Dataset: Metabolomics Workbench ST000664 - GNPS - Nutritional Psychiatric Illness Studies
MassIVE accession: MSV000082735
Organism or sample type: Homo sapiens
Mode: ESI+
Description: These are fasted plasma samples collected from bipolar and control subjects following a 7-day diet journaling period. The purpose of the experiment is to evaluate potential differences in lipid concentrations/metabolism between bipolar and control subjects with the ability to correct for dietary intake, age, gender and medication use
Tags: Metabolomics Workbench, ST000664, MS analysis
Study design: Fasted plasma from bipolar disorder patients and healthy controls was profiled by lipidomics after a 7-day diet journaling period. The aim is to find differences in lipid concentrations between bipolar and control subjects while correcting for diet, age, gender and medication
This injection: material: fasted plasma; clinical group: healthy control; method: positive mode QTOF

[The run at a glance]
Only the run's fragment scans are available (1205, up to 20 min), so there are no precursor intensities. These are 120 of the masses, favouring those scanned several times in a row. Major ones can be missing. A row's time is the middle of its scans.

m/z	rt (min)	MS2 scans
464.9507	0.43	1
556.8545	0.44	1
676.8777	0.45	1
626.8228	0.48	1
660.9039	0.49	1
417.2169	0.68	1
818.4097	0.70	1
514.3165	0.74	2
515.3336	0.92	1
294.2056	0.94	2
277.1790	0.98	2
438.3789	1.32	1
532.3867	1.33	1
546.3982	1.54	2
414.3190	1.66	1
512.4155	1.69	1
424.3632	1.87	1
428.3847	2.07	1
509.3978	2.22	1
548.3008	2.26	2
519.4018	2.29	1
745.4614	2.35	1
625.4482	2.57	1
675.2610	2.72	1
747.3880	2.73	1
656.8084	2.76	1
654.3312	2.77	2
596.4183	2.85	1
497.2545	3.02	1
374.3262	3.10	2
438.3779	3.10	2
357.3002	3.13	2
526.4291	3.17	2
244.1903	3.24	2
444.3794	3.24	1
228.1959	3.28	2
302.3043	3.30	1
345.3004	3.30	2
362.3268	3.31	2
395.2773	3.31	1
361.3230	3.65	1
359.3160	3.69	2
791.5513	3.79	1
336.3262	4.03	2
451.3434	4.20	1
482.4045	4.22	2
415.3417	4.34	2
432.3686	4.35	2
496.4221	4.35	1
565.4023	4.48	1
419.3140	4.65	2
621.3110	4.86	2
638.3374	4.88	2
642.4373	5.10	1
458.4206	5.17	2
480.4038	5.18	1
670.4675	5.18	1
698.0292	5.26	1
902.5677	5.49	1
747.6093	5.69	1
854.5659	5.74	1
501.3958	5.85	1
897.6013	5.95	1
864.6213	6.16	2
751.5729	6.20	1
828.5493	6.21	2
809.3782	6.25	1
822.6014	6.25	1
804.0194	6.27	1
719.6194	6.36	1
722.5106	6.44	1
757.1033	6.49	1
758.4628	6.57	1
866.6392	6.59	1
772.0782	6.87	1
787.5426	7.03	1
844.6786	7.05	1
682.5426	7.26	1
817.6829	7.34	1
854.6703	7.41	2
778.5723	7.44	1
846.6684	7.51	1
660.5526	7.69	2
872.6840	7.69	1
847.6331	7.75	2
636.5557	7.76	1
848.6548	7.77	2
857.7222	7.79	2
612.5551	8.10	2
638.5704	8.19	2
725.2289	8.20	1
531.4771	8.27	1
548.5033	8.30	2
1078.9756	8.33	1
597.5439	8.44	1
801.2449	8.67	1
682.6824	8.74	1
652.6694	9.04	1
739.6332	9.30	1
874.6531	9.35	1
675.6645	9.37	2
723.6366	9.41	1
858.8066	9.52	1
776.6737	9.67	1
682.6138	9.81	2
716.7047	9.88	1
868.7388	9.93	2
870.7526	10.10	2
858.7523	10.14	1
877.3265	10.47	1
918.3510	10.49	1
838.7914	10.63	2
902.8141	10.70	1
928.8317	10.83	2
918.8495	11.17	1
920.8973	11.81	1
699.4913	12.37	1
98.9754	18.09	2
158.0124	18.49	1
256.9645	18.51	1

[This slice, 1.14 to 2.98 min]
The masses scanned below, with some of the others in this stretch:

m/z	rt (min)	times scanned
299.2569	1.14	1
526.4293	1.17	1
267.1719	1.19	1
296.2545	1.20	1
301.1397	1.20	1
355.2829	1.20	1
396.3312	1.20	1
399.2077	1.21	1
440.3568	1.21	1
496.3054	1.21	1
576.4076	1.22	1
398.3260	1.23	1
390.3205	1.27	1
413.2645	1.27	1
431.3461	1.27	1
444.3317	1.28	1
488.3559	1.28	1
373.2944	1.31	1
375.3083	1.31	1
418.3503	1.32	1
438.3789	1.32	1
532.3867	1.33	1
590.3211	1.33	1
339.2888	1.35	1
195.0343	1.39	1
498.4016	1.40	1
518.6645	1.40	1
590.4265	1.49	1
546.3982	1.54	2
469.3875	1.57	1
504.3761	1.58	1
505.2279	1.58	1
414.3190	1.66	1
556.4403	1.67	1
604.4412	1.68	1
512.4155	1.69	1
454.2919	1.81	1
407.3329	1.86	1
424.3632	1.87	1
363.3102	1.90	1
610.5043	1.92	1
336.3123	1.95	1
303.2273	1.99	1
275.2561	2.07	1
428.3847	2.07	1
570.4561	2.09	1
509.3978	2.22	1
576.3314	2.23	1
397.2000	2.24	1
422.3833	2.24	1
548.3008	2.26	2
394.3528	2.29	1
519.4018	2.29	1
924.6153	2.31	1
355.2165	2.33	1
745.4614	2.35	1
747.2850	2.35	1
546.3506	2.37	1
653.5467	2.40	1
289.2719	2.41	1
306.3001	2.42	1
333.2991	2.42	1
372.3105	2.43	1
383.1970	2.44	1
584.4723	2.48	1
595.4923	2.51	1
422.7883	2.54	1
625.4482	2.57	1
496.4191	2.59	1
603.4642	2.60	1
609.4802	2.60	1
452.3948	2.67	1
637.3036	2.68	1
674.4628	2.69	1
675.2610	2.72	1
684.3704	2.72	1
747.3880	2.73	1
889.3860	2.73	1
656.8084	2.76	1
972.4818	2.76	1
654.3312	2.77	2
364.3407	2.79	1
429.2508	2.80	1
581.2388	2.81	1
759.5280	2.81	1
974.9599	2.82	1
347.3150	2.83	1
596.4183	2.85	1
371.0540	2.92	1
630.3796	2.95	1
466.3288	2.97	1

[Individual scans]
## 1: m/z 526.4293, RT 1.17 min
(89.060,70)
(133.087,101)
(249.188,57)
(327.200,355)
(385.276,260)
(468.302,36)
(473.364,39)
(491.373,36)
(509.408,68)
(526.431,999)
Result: Tentative composition C27H60NO8+.
Assigned peaks:
526.431 C27H60NO8+ (precursor)
509.408 C27H57O8+ loss of NH3
327.200 C14H31O8+
Structure candidates for C27H56O8 [M+NH4]+, most likely first:
CCCCCCCCCCCCCOCCOCCOCCOCCOCCOCCOCCO: 25%
CC(C)CCCCCCCCCCOCCOCCOCCOCCOCCOCCOCCO: 5%
something else: 70%

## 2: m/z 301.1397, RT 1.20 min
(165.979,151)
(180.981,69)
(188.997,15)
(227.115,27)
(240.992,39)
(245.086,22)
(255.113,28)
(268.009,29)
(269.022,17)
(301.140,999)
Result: Tentative composition C16H22NaO4+.

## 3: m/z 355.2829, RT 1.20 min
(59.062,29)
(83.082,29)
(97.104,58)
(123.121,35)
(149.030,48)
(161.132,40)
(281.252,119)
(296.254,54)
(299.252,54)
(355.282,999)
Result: Tentative composition C21H39O4+.

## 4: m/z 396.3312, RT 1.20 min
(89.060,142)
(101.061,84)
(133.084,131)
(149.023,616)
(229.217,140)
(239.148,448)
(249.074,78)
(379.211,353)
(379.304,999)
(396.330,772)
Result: Ion C20H46NO6+, likely [M+NH4]+ of C20H42O6; structure open. Likely class: Organooxygen compounds.
Assigned peaks:
396.330 C20H46NO6+ (precursor)
379.304 C20H43O6+ loss of NH3
239.148 C10H23O6+
101.061 C5H9O2+
89.060 C4H9O2+
Structure candidates for C20H42O6 [M+NH4]+, most likely first:
2-[2-[2-[2-(2-decoxyethoxy)ethoxy]ethoxy]ethoxy]ethanol, CCCCCCCCCCOCCOCCOCCOCCOCCO: 38%
CCCCCCC(C)CCOCCOCCOCCOCCOCCO: 10%
something else: 52%

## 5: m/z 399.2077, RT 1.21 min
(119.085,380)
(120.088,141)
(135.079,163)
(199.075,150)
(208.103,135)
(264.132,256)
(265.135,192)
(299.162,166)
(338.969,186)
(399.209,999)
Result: Low-mass fragments fit 119.085 C9H11+.

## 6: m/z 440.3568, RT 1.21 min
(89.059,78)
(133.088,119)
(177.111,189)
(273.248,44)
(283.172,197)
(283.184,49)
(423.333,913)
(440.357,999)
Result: Tentatively CCCCCCCCCCOCCOCCOCCOCCOCCOCCO or a related isomer (C22H46O7, [M+NH4]+). Likely class: Organooxygen compounds.
Assigned peaks:
440.357 C22H50NO7+ (precursor)
423.333 C22H47O7+ loss of NH3
177.111 C8H17O4+
89.059 C4H9O2+

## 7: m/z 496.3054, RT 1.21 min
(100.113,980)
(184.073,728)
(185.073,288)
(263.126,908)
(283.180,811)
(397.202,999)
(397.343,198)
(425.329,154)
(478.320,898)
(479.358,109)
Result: Low-mass fragments fit 100.113 C6H14N+.

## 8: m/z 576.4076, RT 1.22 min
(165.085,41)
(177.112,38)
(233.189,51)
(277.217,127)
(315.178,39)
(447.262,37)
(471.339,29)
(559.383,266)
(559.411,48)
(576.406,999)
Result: Ion C30H58NO9+, likely [M+NH4]+ of C30H54O9; structure open.
Assigned peaks:
576.406 C30H58NO9+ (precursor)
559.383 C30H55O9+ loss of NH3
447.262 C22H39O9+
315.178 C16H27O6+
277.217 C18H29O2+
233.189 C16H25O+
177.112 C8H17O4+
Structure candidates for C30H54O9 [M+NH4]+, most likely first:
Anapoe-X-114, CC(C)(C)CC(C)(C)c1ccc(OCCOCCOCCOCCOCCOCCOCCOCCO)cc1: 45%
CCCCCCCCc1ccc(OCCOCCOCCOCCOCCOCCOCCOCCO)cc1: 29%
something else: 26%

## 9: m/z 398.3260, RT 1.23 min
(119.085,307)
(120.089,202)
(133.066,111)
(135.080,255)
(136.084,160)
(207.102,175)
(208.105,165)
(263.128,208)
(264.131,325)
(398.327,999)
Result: Tentative composition C23H44NO4+.

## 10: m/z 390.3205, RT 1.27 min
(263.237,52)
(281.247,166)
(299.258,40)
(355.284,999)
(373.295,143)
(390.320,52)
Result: Ion C21H44NO5+, likely [M+NH4]+ of C21H40O5; structure open. Likely class: Glycerolipids.
Assigned peaks:
390.320 C21H44NO5+ (precursor)
373.295 C21H41O5+ loss of NH3
355.284 C21H39O4+ loss of H2O + NH3
299.258 C18H35O3+ loss of C3H9NO2
281.247 C18H33O2+
263.237 C18H31O+

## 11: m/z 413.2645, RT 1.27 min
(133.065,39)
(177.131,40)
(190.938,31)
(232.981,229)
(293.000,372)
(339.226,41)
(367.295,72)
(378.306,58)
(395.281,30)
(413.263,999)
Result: Tentative composition C24H38NaO4+.

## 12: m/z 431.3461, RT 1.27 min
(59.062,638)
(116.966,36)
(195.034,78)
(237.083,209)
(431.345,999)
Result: Composition C23H47N2O5+; not identified further. Another ion of the same compound would help confirm this.

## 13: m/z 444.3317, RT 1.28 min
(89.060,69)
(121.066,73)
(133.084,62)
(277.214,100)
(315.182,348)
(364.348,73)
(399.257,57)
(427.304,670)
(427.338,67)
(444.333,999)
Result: Tentatively CC(C)(C)CC(C)(C)c1ccc(OCCOCCOCCOCCOCCO)cc1 (C24H42O6, [M+NH4]+). Likely class: Benzene and substituted derivatives. This scan alone may not settle the call.
Assigned peaks:
444.333 C24H46NO6+ (precursor)
427.304 C24H43O6+ loss of NH3
315.182 C16H27O6+
121.066 C8H9O+
Structure candidates for C24H42O6 [M+NH4]+, most likely first:
CC(C)(C)CC(C)(C)c1ccc(OCCOCCOCCOCCOCCO)cc1: 70%
CCCCCC(C)(C)c1ccc(OCCOCCOCCOCCOCCO)cc1: 3%
something else: 27%

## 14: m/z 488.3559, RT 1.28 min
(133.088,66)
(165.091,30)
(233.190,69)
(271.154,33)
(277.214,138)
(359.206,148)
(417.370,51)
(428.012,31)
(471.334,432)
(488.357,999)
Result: [M+NH4]+ of C26H46O7, probably CC(C)(C)CC(C)(C)c1ccc(OCCOCCOCCOCCOCCOCCO)cc1. Likely class: Benzene and substituted derivatives.
Assigned peaks:
488.357 C26H50NO7+ (precursor)
471.334 C26H47O7+ loss of NH3
359.206 C18H31O7+ from *c1ccc(OCCOCCOCCOCCOCCOCCO)cc1
271.154 C14H23O5+
233.190 C16H25O+ from *CCOc1ccc(C(C)(C)CC(C)(C)C)cc1
165.091 C10H13O2+
Structure candidates for C26H46O7 [M+NH4]+, most likely first:
CC(C)(C)CC(C)(C)c1ccc(OCCOCCOCCOCCOCCOCCO)cc1: 76%
something else: 24%

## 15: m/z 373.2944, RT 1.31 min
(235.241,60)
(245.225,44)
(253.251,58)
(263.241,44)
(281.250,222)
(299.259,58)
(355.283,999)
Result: Appears at about the same time as scan 10, and the two masses fit one molecule, C21H40O5, as [M+NH4]+ there and [M+H]+ here. Tentatively the lipid MG 18:1;O (C21H40O5, [M+H]+). This scan alone may not settle the call.
Assigned peaks:
355.283 C21H39O4+ loss of H2O
299.259 C18H35O3+ loss of C3H6O2
245.225 C18H29+
235.241 C17H31+

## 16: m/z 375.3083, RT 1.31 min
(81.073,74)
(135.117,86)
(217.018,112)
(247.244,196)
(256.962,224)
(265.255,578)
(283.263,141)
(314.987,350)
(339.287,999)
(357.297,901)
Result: Tentative composition C21H43O5+. Another ion of the same compound would help confirm this.

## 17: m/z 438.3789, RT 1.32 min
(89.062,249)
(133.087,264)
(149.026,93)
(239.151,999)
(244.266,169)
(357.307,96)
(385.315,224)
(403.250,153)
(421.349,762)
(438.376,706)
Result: Composition C23H52NO6+; not identified further. This scan alone may not settle the call.

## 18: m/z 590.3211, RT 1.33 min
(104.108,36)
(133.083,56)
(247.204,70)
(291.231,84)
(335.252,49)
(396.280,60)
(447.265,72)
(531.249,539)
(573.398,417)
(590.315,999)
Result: Losses from the precursor: C3H9N to 531.249. Low-mass fragments fit 104.108 C5H14NO+.

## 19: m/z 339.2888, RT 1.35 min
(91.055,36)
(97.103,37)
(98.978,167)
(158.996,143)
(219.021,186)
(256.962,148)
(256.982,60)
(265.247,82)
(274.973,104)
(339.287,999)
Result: Tentative composition C21H39O3+. Another ion of the same compound would help confirm this.

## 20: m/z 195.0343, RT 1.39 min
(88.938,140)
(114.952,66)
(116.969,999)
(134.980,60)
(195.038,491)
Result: Likely inorganic or metal-containing ion.

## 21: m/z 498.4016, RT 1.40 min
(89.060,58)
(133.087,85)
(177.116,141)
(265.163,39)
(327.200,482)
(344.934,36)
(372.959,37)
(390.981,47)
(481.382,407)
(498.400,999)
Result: Composition C25H56NO8+; not identified further. Likely class: Organooxygen compounds. This scan alone may not settle the call.
Assigned peaks:
498.400 C25H56NO8+ (precursor)
327.200 C14H31O8+
265.163 C12H25O6+
177.116 C11H15NO+•
133.087 C6H13O3+
89.060 C4H9O2+

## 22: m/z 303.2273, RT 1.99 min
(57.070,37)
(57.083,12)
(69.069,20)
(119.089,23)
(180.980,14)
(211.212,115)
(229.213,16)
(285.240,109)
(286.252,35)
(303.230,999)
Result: Tentative composition C18H32NaO2+. Another ion of the same compound would help confirm this.

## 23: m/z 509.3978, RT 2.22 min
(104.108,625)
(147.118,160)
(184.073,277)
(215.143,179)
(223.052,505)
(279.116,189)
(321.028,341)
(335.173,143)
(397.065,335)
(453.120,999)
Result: Low-mass fragments fit 147.118 C11H15+, 104.108 C5H14NO+. Possible markers: 104.108 (choline).

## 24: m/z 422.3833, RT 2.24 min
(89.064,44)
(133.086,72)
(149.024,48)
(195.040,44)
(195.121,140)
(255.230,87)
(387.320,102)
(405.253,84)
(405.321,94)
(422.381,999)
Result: Ion C23H52NO5+, likely [M+NH4]+ of C23H48O5; structure open.

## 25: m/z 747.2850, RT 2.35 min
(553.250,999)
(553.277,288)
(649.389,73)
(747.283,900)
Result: Formula candidates: C37H47O16+ 0.40.

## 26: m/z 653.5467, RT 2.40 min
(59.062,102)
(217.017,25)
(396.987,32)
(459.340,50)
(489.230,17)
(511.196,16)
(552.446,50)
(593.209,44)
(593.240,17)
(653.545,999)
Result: Composition C38H73N2O6+; not identified further. Another ion of the same compound would help confirm this.
Assigned peaks:
653.545 C38H73N2O6+ (precursor)
552.446 C32H60N2O5+•
459.340 C24H47N2O6+
59.062 C2H7N2+

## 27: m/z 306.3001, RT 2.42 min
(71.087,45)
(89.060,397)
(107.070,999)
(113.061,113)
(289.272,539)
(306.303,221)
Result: Ion C17H40NO3+, likely [M+NH4]+ of C17H36O3; structure open. Likely class: Organooxygen compounds.
Assigned peaks:
306.303 C17H40NO3+ (precursor)
289.272 C17H37O3+ loss of NH3
107.070 C4H11O3+
Structure candidates for C17H36O3 [M+NH4]+, most likely first:
2-(2-tridecoxyethoxy)ethanol, CCCCCCCCCCCCCOCCOCCO: 44%
2-[2-(11-methyldodecoxy)ethoxy]ethanol, CC(C)CCCCCCCCCCOCCOCCO: 3%
something else: 53%

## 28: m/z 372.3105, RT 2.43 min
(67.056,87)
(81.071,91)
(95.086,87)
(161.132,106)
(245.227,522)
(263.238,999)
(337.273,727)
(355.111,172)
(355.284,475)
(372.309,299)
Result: Composition C21H42NO4+; not identified further. Likely class: Fatty Acyls.
Assigned peaks:
372.309 C21H42NO4+ (precursor)
355.284 C21H39O4+ loss of NH3
337.273 C21H37O3+ loss of H2O + NH3
263.238 C18H31O+
245.227 C18H29+
161.132 C12H17+
95.086 C7H11+
81.071 C6H9+

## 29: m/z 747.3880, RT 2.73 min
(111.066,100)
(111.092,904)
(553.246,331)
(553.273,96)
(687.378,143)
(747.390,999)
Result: Low-mass fragments fit 111.092 C6H11N2+, 111.066 C4H7N4+.

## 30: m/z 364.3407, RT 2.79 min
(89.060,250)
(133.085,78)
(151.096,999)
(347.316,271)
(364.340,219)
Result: [M+NH4]+ of C20H42O4; probably 2-[2-(2-tetradecoxyethoxy)ethoxy]ethanol, CCCCCCCCCCCCCCOCCOCCOCCO or a near isomer. Likely class: Organooxygen compounds.
Assigned peaks:
364.340 C20H46NO4+ (precursor)
347.316 C20H43O4+ loss of NH3
151.096 C6H15O4+

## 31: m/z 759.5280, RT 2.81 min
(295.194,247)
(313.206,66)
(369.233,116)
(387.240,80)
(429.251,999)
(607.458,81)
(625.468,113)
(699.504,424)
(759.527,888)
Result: Tentatively the lipid PC 32:4;O (C40H72NO9P, [M+NH4]+). This scan alone may not settle the call.
Assigned peaks:
759.527 C40H76N2O9P+ (precursor)
699.504 C38H72N2O7P+ loss of C2H4O2

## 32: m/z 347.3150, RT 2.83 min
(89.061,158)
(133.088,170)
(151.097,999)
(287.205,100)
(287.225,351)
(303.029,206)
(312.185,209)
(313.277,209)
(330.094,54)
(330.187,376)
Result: Elutes with scan 30, and together they fit one molecule, C20H42O4, as [M+NH4]+ there and [M+H]+ here. The ion is then C20H43O4+.

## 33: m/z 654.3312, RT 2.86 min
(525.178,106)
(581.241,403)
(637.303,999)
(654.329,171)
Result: Tentatively CC(C)(C)c1ccc(OP2(=O)OCC3(CO2)COP(=O)(Oc2ccc(C(C)(C)C)cc2C(C)(C)C)OC3)c(C(C)(C)C)c1 (C33H50O8P2, [M+NH4]+).
Assigned peaks:
654.329 C33H54NO8P2+ (precursor)
637.303 C33H51O8P2+ loss of NH3
581.241 C29H43O8P2+ loss of C4H11N
525.178 C25H35O8P2+
Structure candidates for C33H50O8P2 [M+NH4]+, most likely first:
CC(C)(C)c1ccc(OP2(=O)OCC3(CO2)COP(=O)(Oc2ccc(C(C)(C)C)cc2C(C)(C)C)OC3)c(C(C)(C)C)c1: 63%
something else: 37%

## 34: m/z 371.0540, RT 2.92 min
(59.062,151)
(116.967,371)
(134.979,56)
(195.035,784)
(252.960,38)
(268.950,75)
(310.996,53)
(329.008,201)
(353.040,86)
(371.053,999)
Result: Likely metal adduct ion.

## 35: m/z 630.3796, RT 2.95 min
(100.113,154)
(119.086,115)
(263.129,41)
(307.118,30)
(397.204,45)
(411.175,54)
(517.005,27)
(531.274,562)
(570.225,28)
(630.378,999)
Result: Low-mass fragments fit 119.086 C9H11+, 100.113 C6H14N+.

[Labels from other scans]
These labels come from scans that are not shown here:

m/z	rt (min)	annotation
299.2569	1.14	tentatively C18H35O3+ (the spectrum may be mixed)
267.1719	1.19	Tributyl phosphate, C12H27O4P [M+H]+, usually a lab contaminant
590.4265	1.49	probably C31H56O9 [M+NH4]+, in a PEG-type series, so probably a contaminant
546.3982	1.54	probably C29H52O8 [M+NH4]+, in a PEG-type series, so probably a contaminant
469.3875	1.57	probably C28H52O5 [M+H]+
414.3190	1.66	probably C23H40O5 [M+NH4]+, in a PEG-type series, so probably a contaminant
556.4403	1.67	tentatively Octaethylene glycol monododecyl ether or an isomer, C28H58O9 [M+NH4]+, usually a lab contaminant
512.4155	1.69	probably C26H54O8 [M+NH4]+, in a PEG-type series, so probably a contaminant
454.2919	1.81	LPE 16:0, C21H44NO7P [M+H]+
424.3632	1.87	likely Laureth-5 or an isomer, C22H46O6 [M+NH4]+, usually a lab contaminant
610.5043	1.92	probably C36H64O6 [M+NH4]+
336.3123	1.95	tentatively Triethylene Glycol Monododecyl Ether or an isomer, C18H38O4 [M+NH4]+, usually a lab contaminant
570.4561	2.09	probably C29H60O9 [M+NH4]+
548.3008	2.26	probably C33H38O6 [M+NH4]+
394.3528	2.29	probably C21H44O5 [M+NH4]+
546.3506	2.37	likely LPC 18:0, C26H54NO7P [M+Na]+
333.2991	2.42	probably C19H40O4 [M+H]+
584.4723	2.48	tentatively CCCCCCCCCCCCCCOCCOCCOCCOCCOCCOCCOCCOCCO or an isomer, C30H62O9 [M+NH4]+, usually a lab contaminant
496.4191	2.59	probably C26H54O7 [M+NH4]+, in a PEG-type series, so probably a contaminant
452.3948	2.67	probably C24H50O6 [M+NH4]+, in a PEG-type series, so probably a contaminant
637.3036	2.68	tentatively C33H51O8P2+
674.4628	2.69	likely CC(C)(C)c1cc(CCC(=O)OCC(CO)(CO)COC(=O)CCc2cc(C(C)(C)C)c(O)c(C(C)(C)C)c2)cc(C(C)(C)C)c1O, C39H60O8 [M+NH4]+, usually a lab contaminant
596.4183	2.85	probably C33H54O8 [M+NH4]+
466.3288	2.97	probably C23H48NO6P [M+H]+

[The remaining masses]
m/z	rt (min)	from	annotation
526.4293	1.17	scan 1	tentatively C27H60NO8+
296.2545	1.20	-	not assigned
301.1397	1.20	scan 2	tentatively C16H22NaO4+
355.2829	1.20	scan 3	tentatively C21H39O4+
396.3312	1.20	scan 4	probably C20H42O6 [M+NH4]+
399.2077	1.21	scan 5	not assigned
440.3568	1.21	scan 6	tentatively CCCCCCCCCCOCCOCCOCCOCCOCCOCCO or an isomer, C22H46O7 [M+NH4]+, usually a lab contaminant
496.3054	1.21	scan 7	not assigned
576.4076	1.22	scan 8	probably C30H54O9 [M+NH4]+
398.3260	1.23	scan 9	tentatively C23H44NO4+
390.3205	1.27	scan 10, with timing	probably [M+NH4]+ of the molecule that gives 373.2944 (tentatively MG 18:1;O)
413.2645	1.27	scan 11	tentatively C24H38NaO4+
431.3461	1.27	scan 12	probably C23H47N2O5+
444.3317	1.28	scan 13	tentatively CC(C)(C)CC(C)(C)c1ccc(OCCOCCOCCOCCOCCO)cc1, C24H42O6 [M+NH4]+, usually a lab contaminant
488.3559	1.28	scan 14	likely CC(C)(C)CC(C)(C)c1ccc(OCCOCCOCCOCCOCCOCCO)cc1, C26H46O7 [M+NH4]+, usually a lab contaminant
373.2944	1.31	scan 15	tentatively MG 18:1;O, C21H40O5 [M+H]+
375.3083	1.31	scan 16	tentatively C21H43O5+
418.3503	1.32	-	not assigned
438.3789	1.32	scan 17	probably C23H52NO6+
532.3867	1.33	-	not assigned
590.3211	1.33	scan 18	not assigned
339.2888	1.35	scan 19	tentatively C21H39O3+
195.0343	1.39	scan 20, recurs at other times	probably an inorganic or metal-containing ion (perhaps background, or a peak's tail)
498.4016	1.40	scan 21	probably C25H56NO8+
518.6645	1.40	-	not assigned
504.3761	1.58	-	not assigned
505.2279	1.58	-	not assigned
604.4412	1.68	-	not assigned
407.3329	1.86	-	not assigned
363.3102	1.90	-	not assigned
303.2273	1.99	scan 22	tentatively C18H32NaO2+
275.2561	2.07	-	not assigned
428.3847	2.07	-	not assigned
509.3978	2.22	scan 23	not assigned
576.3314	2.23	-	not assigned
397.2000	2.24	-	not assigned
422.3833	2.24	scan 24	probably C23H48O5 [M+NH4]+
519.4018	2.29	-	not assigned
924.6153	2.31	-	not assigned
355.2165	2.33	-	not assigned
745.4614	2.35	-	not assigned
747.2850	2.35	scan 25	not assigned
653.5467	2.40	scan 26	probably C38H73N2O6+
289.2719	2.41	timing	probably [M+H]+ of the molecule that gives 306.3001 (C17H36O3)
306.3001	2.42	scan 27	probably C17H36O3 [M+NH4]+
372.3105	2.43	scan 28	C21H42NO4+
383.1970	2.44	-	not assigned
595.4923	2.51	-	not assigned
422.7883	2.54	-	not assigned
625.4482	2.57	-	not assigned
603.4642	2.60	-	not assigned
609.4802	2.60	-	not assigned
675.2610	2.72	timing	probably [M+K]+ of the molecule that gives 654.3312 (C33H50O8P2), usually a lab contaminant
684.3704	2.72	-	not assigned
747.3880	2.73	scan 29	not assigned
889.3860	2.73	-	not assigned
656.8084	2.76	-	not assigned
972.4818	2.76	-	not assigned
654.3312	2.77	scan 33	tentatively CC(C)(C)c1ccc(OP2(=O)OCC3(CO2)COP(=O)(Oc2ccc(C(C)(C)C)cc2C(C)(C)C)OC3)c(C(C)(C)C)c1, C33H50O8P2 [M+NH4]+, usually a lab contaminant
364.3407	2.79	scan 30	likely 2-[2-(2-tetradecoxyethoxy)ethoxy]ethanol or an isomer, C20H42O4 [M+NH4]+, usually a lab contaminant
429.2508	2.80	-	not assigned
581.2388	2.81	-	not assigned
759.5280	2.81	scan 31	tentatively PC 32:4;O, C40H72NO9P [M+NH4]+
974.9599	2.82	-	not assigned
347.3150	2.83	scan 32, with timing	probably [M+H]+ of the molecule that gives 364.3407 (likely 2-[2-(2-tetradecoxyethoxy)ethoxy]ethanol or an isomer), usually a lab contaminant
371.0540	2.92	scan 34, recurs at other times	probably a metal adduct ion (perhaps background, or a peak's tail)
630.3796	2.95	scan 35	not assigned

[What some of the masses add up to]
- At 1.31 min, 2 masses probably come from one molecule, tentatively MG 18:1;O (C21H40O5): 373.2944 [M+H]+ and 390.3205 [M+NH4]+.
- At 2.42 min, 2 masses probably come from one molecule, C17H36O3: 306.3001 [M+NH4]+ and 289.2719 [M+H]+.
- At 2.77 min, 2 masses probably come from one molecule, tentatively CC(C)(C)c1ccc(OP2(=O)OCC3(CO2)COP(=O)(Oc2ccc(C(C)(C)C)cc2C(C)(C)C)OC3)c(C(C)(C)C)c1 (C33H50O8P2), usually a lab contaminant: 654.3312 [M+NH4]+ and 675.2610 [M+K]+.
- At 2.79 min, 2 masses probably come from one molecule, likely 2-[2-(2-tetradecoxyethoxy)ethoxy]ethanol or an isomer (C20H42O4), usually a lab contaminant: 364.3407 [M+NH4]+ and 347.3150 [M+H]+.